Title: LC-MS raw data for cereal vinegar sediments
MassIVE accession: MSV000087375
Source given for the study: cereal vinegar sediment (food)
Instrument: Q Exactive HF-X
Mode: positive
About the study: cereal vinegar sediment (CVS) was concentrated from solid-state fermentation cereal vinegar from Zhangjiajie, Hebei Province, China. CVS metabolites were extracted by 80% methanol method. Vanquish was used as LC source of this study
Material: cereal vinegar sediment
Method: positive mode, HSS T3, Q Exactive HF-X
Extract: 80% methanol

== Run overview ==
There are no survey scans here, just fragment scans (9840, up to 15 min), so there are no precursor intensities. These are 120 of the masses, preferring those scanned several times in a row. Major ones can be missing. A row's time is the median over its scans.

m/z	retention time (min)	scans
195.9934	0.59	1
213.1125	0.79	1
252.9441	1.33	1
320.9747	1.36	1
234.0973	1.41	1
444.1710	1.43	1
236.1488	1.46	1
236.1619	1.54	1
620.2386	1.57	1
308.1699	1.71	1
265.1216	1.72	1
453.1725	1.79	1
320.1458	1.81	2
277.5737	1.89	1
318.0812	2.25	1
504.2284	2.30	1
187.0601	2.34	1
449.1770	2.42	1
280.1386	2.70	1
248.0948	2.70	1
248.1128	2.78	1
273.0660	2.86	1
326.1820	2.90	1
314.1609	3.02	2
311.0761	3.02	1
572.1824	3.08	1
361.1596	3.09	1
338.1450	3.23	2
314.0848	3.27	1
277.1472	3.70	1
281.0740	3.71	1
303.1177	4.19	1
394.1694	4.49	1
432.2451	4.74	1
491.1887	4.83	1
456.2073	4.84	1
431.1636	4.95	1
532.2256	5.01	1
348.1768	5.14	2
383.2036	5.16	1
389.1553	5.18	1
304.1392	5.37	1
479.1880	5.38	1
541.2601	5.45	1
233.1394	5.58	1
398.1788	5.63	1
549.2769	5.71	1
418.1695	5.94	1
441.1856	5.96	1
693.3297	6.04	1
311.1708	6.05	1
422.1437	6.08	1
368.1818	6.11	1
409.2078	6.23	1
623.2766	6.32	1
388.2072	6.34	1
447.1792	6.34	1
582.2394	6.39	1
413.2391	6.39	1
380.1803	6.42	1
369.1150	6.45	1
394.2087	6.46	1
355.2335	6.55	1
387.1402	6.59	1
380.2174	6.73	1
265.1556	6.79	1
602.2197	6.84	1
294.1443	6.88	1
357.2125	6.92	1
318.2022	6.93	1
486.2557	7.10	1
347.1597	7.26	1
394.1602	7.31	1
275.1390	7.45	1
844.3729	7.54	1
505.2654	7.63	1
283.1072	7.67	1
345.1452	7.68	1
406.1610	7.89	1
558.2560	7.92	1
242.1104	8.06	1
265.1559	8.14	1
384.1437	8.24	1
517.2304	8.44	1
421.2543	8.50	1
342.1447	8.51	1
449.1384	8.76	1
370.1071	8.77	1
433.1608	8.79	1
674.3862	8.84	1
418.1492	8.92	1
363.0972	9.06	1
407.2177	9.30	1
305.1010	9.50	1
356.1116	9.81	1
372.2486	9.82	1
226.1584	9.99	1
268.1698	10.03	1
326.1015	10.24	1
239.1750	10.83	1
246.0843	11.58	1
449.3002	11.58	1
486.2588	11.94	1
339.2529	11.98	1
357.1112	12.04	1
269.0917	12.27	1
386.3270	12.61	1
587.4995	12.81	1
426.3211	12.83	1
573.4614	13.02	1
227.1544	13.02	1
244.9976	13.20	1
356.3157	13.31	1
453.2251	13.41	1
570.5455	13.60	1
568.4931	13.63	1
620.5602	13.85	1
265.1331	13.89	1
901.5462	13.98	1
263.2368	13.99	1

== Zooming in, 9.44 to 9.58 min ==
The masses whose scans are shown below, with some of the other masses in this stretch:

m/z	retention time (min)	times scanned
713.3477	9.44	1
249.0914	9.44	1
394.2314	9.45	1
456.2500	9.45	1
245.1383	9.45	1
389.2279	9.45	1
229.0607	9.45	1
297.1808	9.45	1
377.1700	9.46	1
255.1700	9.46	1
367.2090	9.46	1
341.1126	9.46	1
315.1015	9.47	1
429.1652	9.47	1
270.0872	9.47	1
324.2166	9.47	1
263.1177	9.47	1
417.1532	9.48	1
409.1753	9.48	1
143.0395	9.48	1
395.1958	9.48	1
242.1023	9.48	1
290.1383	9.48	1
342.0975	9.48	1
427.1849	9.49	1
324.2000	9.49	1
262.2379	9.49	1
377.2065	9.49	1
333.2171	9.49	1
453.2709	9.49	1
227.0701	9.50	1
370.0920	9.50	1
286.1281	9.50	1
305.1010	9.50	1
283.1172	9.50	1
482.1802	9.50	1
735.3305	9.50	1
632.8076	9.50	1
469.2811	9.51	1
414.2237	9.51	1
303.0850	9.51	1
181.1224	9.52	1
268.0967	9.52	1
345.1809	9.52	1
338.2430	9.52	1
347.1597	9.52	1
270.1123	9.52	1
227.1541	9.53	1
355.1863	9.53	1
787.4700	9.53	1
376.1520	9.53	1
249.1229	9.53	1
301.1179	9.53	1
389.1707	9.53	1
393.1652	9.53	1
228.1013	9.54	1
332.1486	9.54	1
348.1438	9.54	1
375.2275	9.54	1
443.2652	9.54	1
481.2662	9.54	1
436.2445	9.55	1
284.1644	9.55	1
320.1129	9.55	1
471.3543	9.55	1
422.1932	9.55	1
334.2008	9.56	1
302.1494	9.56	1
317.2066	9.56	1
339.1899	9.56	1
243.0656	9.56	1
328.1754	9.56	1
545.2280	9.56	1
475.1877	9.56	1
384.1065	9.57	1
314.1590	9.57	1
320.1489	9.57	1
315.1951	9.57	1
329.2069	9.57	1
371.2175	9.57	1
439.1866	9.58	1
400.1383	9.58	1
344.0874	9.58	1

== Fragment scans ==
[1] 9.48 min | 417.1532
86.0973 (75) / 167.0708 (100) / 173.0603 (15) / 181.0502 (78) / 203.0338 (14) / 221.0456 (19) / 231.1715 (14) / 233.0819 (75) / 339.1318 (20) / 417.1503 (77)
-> Fragments with one fitting formula: 86.0973 C5H12N+. Possible markers: 86.0973 (leucine or isoleucine immonium).

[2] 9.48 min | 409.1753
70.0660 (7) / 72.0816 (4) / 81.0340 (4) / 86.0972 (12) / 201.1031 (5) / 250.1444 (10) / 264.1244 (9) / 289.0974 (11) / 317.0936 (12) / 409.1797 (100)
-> Fragments with one fitting formula: 86.0972 C5H12N+, 81.0340 C5H5O+, 72.0816 C4H10N+, 70.0660 C4H8N+. Possible markers: 86.0972 (leucine or isoleucine immonium), 70.0660 (proline immonium).

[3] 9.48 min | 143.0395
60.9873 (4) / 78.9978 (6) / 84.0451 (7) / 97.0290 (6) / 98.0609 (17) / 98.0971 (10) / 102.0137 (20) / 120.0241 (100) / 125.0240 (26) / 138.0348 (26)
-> Fragments with one fitting formula: 98.0609 C5H8NO+, 84.0451 C4H6NO+.

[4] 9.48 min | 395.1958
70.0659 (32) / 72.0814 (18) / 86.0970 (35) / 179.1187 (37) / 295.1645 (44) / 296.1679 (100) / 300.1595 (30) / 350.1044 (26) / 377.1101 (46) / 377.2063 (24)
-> Fragments with one fitting formula: 86.0970 C5H12N+, 72.0814 C4H10N+, 70.0659 C4H8N+. Possible markers: 86.0970 (leucine or isoleucine immonium), 70.0659 (proline immonium).

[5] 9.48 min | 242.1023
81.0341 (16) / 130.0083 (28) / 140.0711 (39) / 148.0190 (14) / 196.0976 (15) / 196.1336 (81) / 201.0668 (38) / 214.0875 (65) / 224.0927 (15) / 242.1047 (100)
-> Ion formula probably C11H16NO5+. The call may need more than this one scan.

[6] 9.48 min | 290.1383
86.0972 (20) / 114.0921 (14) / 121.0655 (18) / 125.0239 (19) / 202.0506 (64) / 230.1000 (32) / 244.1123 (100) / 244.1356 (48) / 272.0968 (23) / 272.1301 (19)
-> Ion formula C16H20NO4+; adduct and structure open.

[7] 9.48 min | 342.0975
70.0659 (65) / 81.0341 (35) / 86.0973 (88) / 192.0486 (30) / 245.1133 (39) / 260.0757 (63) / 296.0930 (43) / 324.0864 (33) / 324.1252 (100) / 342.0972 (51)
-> Mass differences fit CH2O2 to 296.0930. Fragments with one fitting formula: 86.0973 C5H12N+, 81.0341 C5H5O+, 70.0659 C4H8N+. Possible markers: 86.0973 (leucine or isoleucine immonium), 70.0659 (proline immonium).

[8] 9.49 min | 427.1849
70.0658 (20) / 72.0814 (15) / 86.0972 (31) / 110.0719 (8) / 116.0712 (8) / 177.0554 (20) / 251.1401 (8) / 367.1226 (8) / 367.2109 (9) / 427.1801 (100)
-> Fragments with one fitting formula: 116.0712 C5H10NO2+, 110.0719 C5H8N3+, 86.0972 C5H12N+, 72.0814 C4H10N+, 70.0658 C4H8N+. Possible markers: 110.0719 (histidine immonium), 86.0972 (leucine or isoleucine immonium), 70.0658 (proline immonium).

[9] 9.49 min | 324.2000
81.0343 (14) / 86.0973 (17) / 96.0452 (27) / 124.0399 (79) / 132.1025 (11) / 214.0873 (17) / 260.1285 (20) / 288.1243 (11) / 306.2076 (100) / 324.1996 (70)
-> Fragments with one fitting formula: 132.1025 C6H14NO2+, 124.0399 C6H6NO2+, 96.0452 C5H6NO+, 86.0973 C5H12N+, 81.0343 C5H5O+. Possible markers: 86.0973 (leucine or isoleucine immonium).

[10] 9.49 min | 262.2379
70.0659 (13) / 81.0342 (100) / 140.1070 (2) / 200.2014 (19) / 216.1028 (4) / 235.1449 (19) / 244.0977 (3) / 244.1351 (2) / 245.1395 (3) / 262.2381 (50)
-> Ion formula C14H32NO3+; adduct and structure open.
Fragment ions: 70.0659 C4H8N+; 81.0342 C5H5O+; 200.2014 C12H26NO+ (C2H6O2 lost); 262.2381 C14H32NO3+ (precursor)

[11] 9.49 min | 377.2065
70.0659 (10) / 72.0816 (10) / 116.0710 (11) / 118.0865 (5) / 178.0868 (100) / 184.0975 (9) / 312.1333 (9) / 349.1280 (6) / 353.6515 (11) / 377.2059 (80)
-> Fragments with one fitting formula: 118.0865 C5H12NO2+, 116.0710 C5H10NO2+, 72.0816 C4H10N+, 70.0659 C4H8N+. Formula candidates: C20H29N2O5+, score 0.30.

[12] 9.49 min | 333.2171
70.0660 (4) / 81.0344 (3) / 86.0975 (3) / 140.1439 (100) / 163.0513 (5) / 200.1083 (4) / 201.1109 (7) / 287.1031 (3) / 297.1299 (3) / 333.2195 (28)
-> Ion formula probably C19H29N2O3+.
Fragment ions: 140.1439 C9H18N+; 163.0513 C8H7N2O2+; 333.2195 C19H29N2O3+ (precursor)

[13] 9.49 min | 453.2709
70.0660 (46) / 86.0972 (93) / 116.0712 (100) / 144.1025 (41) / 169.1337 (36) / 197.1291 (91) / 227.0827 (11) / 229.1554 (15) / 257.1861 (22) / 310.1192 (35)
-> Likely formula C22H36N4O6 ([M+H]+, ion C22H37N4O6+).
Fragment ions: 70.0660 C4H8N+; 86.0972 C5H12N+; 116.0712 C5H10NO2+; 144.1025 C7H14NO2+; 169.1337 C9H17N2O+; 197.1291 C10H17N2O2+; 227.0827 C13H11N2O2+; 229.1554 C11H21N2O3+

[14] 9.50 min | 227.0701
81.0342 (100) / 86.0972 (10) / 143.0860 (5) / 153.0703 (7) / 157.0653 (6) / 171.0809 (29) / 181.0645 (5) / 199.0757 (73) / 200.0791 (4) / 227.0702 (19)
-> Precursor ion composition C14H11O3+; no structure assigned.
Fragment ions: 81.0342 C5H5O+; 143.0860 C11H11+ (C3O3 lost); 153.0703 C12H9+ (C2H2O3 lost); 157.0653 C11H9O+ (C3H2O2 lost); 171.0809 C12H11O+ (C2O2 lost); 199.0757 C13H11O2+ (CO lost); 227.0702 C14H11O3+ (precursor)

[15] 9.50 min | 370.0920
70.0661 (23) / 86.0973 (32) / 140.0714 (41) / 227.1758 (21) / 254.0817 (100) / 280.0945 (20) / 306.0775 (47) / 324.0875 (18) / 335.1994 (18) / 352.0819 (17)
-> Ion formula probably C19H16NO7+.
Fragment ions: 70.0661 C4H8N+; 140.0714 C7H10NO2+; 254.0817 C15H12NO3+; 306.0775 C18H12NO4+ (CH2O2 + H2O lost); 324.0875 C18H14NO5+ (CH2O2 lost)

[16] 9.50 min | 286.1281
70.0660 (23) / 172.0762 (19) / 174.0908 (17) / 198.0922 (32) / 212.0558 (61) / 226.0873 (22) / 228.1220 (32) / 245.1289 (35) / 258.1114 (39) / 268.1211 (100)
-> Ion formula probably C13H20NO6+.

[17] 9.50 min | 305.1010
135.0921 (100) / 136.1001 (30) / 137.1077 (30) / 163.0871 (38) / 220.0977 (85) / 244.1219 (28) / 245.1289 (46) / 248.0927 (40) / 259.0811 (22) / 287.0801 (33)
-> Fragments with one fitting formula: 137.1077 C8H13N2+, 135.0921 C8H11N2+.

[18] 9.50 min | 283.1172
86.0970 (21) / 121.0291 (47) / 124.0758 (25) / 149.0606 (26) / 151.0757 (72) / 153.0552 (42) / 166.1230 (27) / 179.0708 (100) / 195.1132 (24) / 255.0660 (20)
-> Mass differences fit C5H8O4 to 151.0757. Fragments with one fitting formula: 153.0552 C8H9O3+, 124.0758 C7H10NO+, 86.0970 C5H12N+. Possible markers: 86.0970 (leucine or isoleucine immonium).

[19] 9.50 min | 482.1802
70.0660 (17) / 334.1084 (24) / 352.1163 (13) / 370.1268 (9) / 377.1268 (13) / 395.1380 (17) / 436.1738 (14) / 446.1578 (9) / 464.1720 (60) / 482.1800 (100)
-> Mass differences fit H2O to 464.1720. Fragments with one fitting formula: 70.0660 C4H8N+. Possible markers: 70.0660 (proline immonium).

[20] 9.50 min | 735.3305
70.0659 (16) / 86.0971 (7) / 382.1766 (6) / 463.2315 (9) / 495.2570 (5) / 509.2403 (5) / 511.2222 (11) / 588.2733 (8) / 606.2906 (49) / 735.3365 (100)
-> Mass differences fit C5H7NO3 to 606.2906. Fragments with one fitting formula: 86.0971 C5H12N+, 70.0659 C4H8N+. Possible markers: 70.0659 (proline immonium).

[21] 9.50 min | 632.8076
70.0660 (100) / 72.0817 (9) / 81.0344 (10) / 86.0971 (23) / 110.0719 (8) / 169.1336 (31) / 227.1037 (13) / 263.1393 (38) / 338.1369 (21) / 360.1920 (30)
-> Fragments with one fitting formula: 110.0719 C5H8N3+, 86.0971 C5H12N+, 81.0344 C5H5O+, 70.0660 C4H8N+. Possible markers: 86.0971 (leucine or isoleucine immonium), 70.0660 (proline immonium).

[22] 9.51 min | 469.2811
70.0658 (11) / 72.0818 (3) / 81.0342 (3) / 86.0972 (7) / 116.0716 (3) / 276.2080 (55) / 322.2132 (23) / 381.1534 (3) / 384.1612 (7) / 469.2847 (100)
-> Fragments with one fitting formula: 86.0972 C5H12N+, 81.0342 C5H5O+, 70.0658 C4H8N+. Possible markers: 70.0658 (proline immonium). Formula candidates: C26H37N4O4+, score 0.14.

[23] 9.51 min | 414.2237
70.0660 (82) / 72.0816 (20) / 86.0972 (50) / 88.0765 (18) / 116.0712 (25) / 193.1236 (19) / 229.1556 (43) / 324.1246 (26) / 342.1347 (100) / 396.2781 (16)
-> Fragments with one fitting formula: 116.0712 C5H10NO2+, 88.0765 C4H10NO+, 86.0972 C5H12N+, 72.0816 C4H10N+, 70.0660 C4H8N+. Possible markers: 86.0972 (leucine or isoleucine immonium), 70.0660 (proline immonium).

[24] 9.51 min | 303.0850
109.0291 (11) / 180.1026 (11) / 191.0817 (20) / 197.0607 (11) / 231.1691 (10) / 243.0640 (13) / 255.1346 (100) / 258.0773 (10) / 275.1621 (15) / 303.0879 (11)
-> Mass differences fit C2H4O2 to 243.0640. Fragments with one fitting formula: 109.0291 C6H5O2+.

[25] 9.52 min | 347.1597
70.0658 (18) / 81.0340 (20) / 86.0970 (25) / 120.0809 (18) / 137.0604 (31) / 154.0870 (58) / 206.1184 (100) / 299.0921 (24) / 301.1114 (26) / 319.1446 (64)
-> Ion formula C18H23N2O5+; adduct and structure open.
Fragment ions: 70.0658 C4H8N+; 81.0340 C5H5O+; 86.0970 C5H12N+; 120.0809 C8H10N+; 137.0604 C8H9O2+; 154.0870 C8H12NO2+; 206.1184 C12H16NO2+

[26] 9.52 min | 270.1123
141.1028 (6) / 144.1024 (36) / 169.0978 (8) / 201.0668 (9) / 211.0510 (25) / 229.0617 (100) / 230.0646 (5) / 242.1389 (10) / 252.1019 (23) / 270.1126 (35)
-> Ion formula probably C16H16NO3+. This ion alone may not settle the call. Some main peaks are unassigned, so the spectrum may be mixed.

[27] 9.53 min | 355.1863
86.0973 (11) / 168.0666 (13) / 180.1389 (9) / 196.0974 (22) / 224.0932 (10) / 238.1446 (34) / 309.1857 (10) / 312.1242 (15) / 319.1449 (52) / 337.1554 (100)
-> Ion formula probably C17H27N2O6+. Some main peaks are unassigned, so the spectrum may be mixed.

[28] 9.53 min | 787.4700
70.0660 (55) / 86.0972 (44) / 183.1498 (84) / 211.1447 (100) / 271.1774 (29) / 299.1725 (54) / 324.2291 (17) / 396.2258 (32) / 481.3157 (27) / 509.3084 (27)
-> Likely formula C39H62N8O9 ([M+H]+, ion C39H63N8O9+).
Fragment ions: 70.0660 C4H8N+; 86.0972 C5H12N+; 183.1498 C10H19N2O+; 211.1447 C11H19N2O2+; 271.1774 C12H23N4O3+; 299.1725 C13H23N4O4+; 324.2291 C17H30N3O3+

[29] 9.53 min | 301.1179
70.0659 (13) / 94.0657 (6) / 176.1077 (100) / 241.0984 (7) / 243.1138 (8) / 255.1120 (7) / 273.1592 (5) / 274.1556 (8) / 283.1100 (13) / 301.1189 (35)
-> Ion formula probably C16H17N2O4+.
Fragment ions: 70.0659 C4H8N+; 94.0657 C6H8N+; 176.1077 C11H14NO+; 241.0984 C14H13N2O2+ (C2H4O2 lost); 243.1138 C14H15N2O2+ (C2H2O2 lost); 283.1100 C16H15N2O3+ (H2O lost); 301.1189 C16H17N2O4+ (precursor)

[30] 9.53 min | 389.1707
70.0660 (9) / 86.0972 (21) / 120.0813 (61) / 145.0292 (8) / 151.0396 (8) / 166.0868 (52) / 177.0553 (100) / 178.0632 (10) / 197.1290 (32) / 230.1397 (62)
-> Ion formula C20H25N2O6+; adduct and structure open.
Fragment ions: 70.0660 C4H8N+; 86.0972 C5H12N+; 120.0813 C8H10N+; 145.0292 C9H5O2+; 151.0396 C8H7O3+; 166.0868 C9H12NO2+; 177.0553 C10H9O3+; 178.0632 C10H10O3+•; 197.1290 C10H17N2O2+; 230.1397 C11H20NO4+

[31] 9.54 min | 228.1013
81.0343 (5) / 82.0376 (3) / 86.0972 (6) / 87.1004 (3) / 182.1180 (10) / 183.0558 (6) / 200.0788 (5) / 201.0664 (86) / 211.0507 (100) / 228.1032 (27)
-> Ion formula C14H14NO2+; adduct and structure open. May be an in-source fragment. Some main peaks are unassigned, so the spectrum may be mixed.

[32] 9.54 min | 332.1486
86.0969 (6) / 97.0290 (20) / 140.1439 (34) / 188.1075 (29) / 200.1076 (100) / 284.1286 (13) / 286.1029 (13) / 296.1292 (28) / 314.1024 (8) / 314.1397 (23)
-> Ion formula C18H22NO5+; adduct and structure open.
Fragment ions: 86.0969 C5H12N+; 97.0290 C5H5O2+; 188.1075 C12H14NO+; 200.1076 C13H14NO+; 284.1286 C17H18NO3+ (CH4O2 lost); 296.1292 C18H18NO3+ (2 H2O lost); 314.1397 C18H20NO4+ (H2O lost)

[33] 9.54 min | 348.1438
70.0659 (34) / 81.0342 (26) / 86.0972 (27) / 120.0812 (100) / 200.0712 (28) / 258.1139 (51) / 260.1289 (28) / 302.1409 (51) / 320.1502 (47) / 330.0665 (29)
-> Likely formula C18H21NO6 ([M+H]+, ion C18H22NO6+).
Fragment ions: 70.0659 C4H8N+; 81.0342 C5H5O+; 86.0972 C5H12N+; 120.0812 C8H10N+; 200.0712 C12H10NO2+; 258.1139 C15H16NO3+ (C3H6O3 lost); 260.1289 C15H18NO3+ (C3H4O3 lost); 302.1409 C17H20NO4+ (CH2O2 lost); 320.1502 C17H22NO5+ (CO lost)

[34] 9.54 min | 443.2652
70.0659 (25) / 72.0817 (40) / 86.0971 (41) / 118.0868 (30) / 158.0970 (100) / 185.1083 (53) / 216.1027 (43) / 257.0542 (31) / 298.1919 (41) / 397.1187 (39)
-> Fragments with one fitting formula: 158.0970 C11H12N+, 118.0868 C5H12NO2+, 86.0971 C5H12N+, 70.0659 C4H8N+. Possible markers: 70.0659 (proline immonium). Formula candidates: C24H35N4O4+, score 0.15.

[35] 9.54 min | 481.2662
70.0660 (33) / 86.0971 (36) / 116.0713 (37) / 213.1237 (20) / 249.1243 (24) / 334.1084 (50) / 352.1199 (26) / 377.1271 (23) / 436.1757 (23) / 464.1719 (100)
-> Fragments with one fitting formula: 116.0713 C5H10NO2+, 86.0971 C5H12N+, 70.0660 C4H8N+. Possible markers: 86.0971 (leucine or isoleucine immonium), 70.0660 (proline immonium).

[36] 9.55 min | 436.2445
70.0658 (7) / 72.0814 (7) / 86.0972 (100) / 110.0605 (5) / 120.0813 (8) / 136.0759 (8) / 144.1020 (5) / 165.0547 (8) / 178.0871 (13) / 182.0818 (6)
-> Fragments with one fitting formula: 136.0759 C8H10NO+, 120.0813 C8H10N+, 86.0972 C5H12N+, 72.0814 C4H10N+, 70.0658 C4H8N+. Possible markers: 86.0972 (leucine or isoleucine immonium). Formula candidates: C22H34N3O6+, score 0.30.

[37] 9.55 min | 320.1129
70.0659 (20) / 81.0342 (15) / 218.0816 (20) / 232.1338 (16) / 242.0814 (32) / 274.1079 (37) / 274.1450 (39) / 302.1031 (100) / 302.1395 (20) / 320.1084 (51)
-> Likely formula C16H17NO6 ([M+H]+, ion C16H18NO6+).
Fragment ions: 70.0659 C4H8N+; 81.0342 C5H5O+; 218.0816 C12H12NO3+; 232.1338 C14H18NO2+ (C2O4 lost); 242.0814 C14H12NO3+ (C2H6O3 lost); 274.1079 C15H16NO4+ (CH2O2 lost); 302.1031 C16H16NO5+ (H2O lost)

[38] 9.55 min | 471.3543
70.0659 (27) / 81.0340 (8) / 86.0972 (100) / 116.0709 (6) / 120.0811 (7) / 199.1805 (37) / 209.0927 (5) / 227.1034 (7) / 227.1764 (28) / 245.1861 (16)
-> Likely formula C24H46N4O5 ([M+H]+, ion C24H47N4O5+).
Fragment ions: 70.0659 C4H8N+; 81.0340 C5H5O+; 86.0972 C5H12N+; 116.0709 C5H10NO2+; 120.0811 C8H10N+; 199.1805 C11H23N2O+; 209.0927 C10H13N2O3+; 227.1034 C10H15N2O4+; 227.1764 C12H23N2O2+; 245.1861 C12H25N2O3+

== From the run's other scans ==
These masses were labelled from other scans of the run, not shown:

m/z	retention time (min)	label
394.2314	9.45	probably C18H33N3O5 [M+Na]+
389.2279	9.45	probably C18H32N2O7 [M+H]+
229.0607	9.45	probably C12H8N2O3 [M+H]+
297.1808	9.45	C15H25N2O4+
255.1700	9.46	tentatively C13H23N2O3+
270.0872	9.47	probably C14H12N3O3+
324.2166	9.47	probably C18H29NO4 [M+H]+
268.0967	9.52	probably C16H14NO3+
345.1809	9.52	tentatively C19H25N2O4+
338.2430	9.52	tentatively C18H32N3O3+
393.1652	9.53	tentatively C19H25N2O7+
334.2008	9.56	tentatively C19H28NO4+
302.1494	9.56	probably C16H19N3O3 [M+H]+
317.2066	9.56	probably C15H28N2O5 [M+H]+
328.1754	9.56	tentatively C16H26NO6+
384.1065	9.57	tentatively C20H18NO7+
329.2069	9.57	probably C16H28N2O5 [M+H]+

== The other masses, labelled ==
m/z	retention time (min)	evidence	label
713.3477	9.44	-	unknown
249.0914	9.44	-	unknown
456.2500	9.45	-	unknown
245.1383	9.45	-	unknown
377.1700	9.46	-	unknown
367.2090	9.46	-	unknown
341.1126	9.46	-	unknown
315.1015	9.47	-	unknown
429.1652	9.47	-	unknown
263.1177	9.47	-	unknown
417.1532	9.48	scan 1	unknown
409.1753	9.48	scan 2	unknown
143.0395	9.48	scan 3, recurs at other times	unknown (perhaps background, or a peak's tail)
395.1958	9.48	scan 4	unknown
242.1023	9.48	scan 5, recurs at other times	tentatively C11H16NO5+ (perhaps background, or a peak's tail)
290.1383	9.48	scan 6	probably C16H20NO4+
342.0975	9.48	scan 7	unknown
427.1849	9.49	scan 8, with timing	probably [M+K]+ of the molecule that gives 389.2279 (C18H32N2O7)
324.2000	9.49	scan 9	unknown
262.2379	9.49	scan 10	C14H32NO3+
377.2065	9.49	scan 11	unknown
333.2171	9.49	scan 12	tentatively C19H29N2O3+
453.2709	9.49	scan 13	probably C22H36N4O6 [M+H]+
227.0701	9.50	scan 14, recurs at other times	C14H11O3+ (perhaps background, or a peak's tail)
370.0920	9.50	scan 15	tentatively C19H16NO7+
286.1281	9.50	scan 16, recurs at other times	tentatively C13H20NO6+ (perhaps background, or a peak's tail)
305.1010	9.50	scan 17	unknown
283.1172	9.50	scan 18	unknown
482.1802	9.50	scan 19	unknown
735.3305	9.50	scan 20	unknown
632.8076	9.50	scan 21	unknown
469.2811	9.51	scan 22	unknown
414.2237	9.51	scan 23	unknown
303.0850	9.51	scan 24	unknown
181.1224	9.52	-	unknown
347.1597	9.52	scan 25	C18H23N2O5+
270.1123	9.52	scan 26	tentatively C16H16NO3+ (the spectrum may be mixed)
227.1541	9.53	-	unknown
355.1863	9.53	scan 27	tentatively C17H27N2O6+ (the spectrum may be mixed)
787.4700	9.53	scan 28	probably C39H62N8O9 [M+H]+
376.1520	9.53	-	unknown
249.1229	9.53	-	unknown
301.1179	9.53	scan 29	tentatively C16H17N2O4+
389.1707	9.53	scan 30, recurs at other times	C20H25N2O6+ (perhaps background, or a peak's tail)
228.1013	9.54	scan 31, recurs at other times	probably C14H14NO2+ (the spectrum may be mixed) (perhaps background, or a peak's tail)
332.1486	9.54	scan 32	C18H22NO5+
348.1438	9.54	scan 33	probably C18H21NO6 [M+H]+
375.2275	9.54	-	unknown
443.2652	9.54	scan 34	unknown
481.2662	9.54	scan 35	unknown
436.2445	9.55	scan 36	unknown
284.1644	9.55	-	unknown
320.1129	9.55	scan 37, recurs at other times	probably C16H17NO6 [M+H]+ (perhaps background, or a peak's tail)
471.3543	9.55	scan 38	probably C24H46N4O5 [M+H]+
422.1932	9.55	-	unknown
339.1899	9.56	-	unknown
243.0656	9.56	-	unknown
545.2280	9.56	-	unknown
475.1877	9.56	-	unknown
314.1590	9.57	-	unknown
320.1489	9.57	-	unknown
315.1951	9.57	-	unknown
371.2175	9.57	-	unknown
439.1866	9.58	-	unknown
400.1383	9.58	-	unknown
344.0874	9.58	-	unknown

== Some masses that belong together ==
- At 9.45 min, 2 masses probably come from one molecule, C18H32N2O7: 389.2279 [M+H]+ and 427.1849 [M+K]+.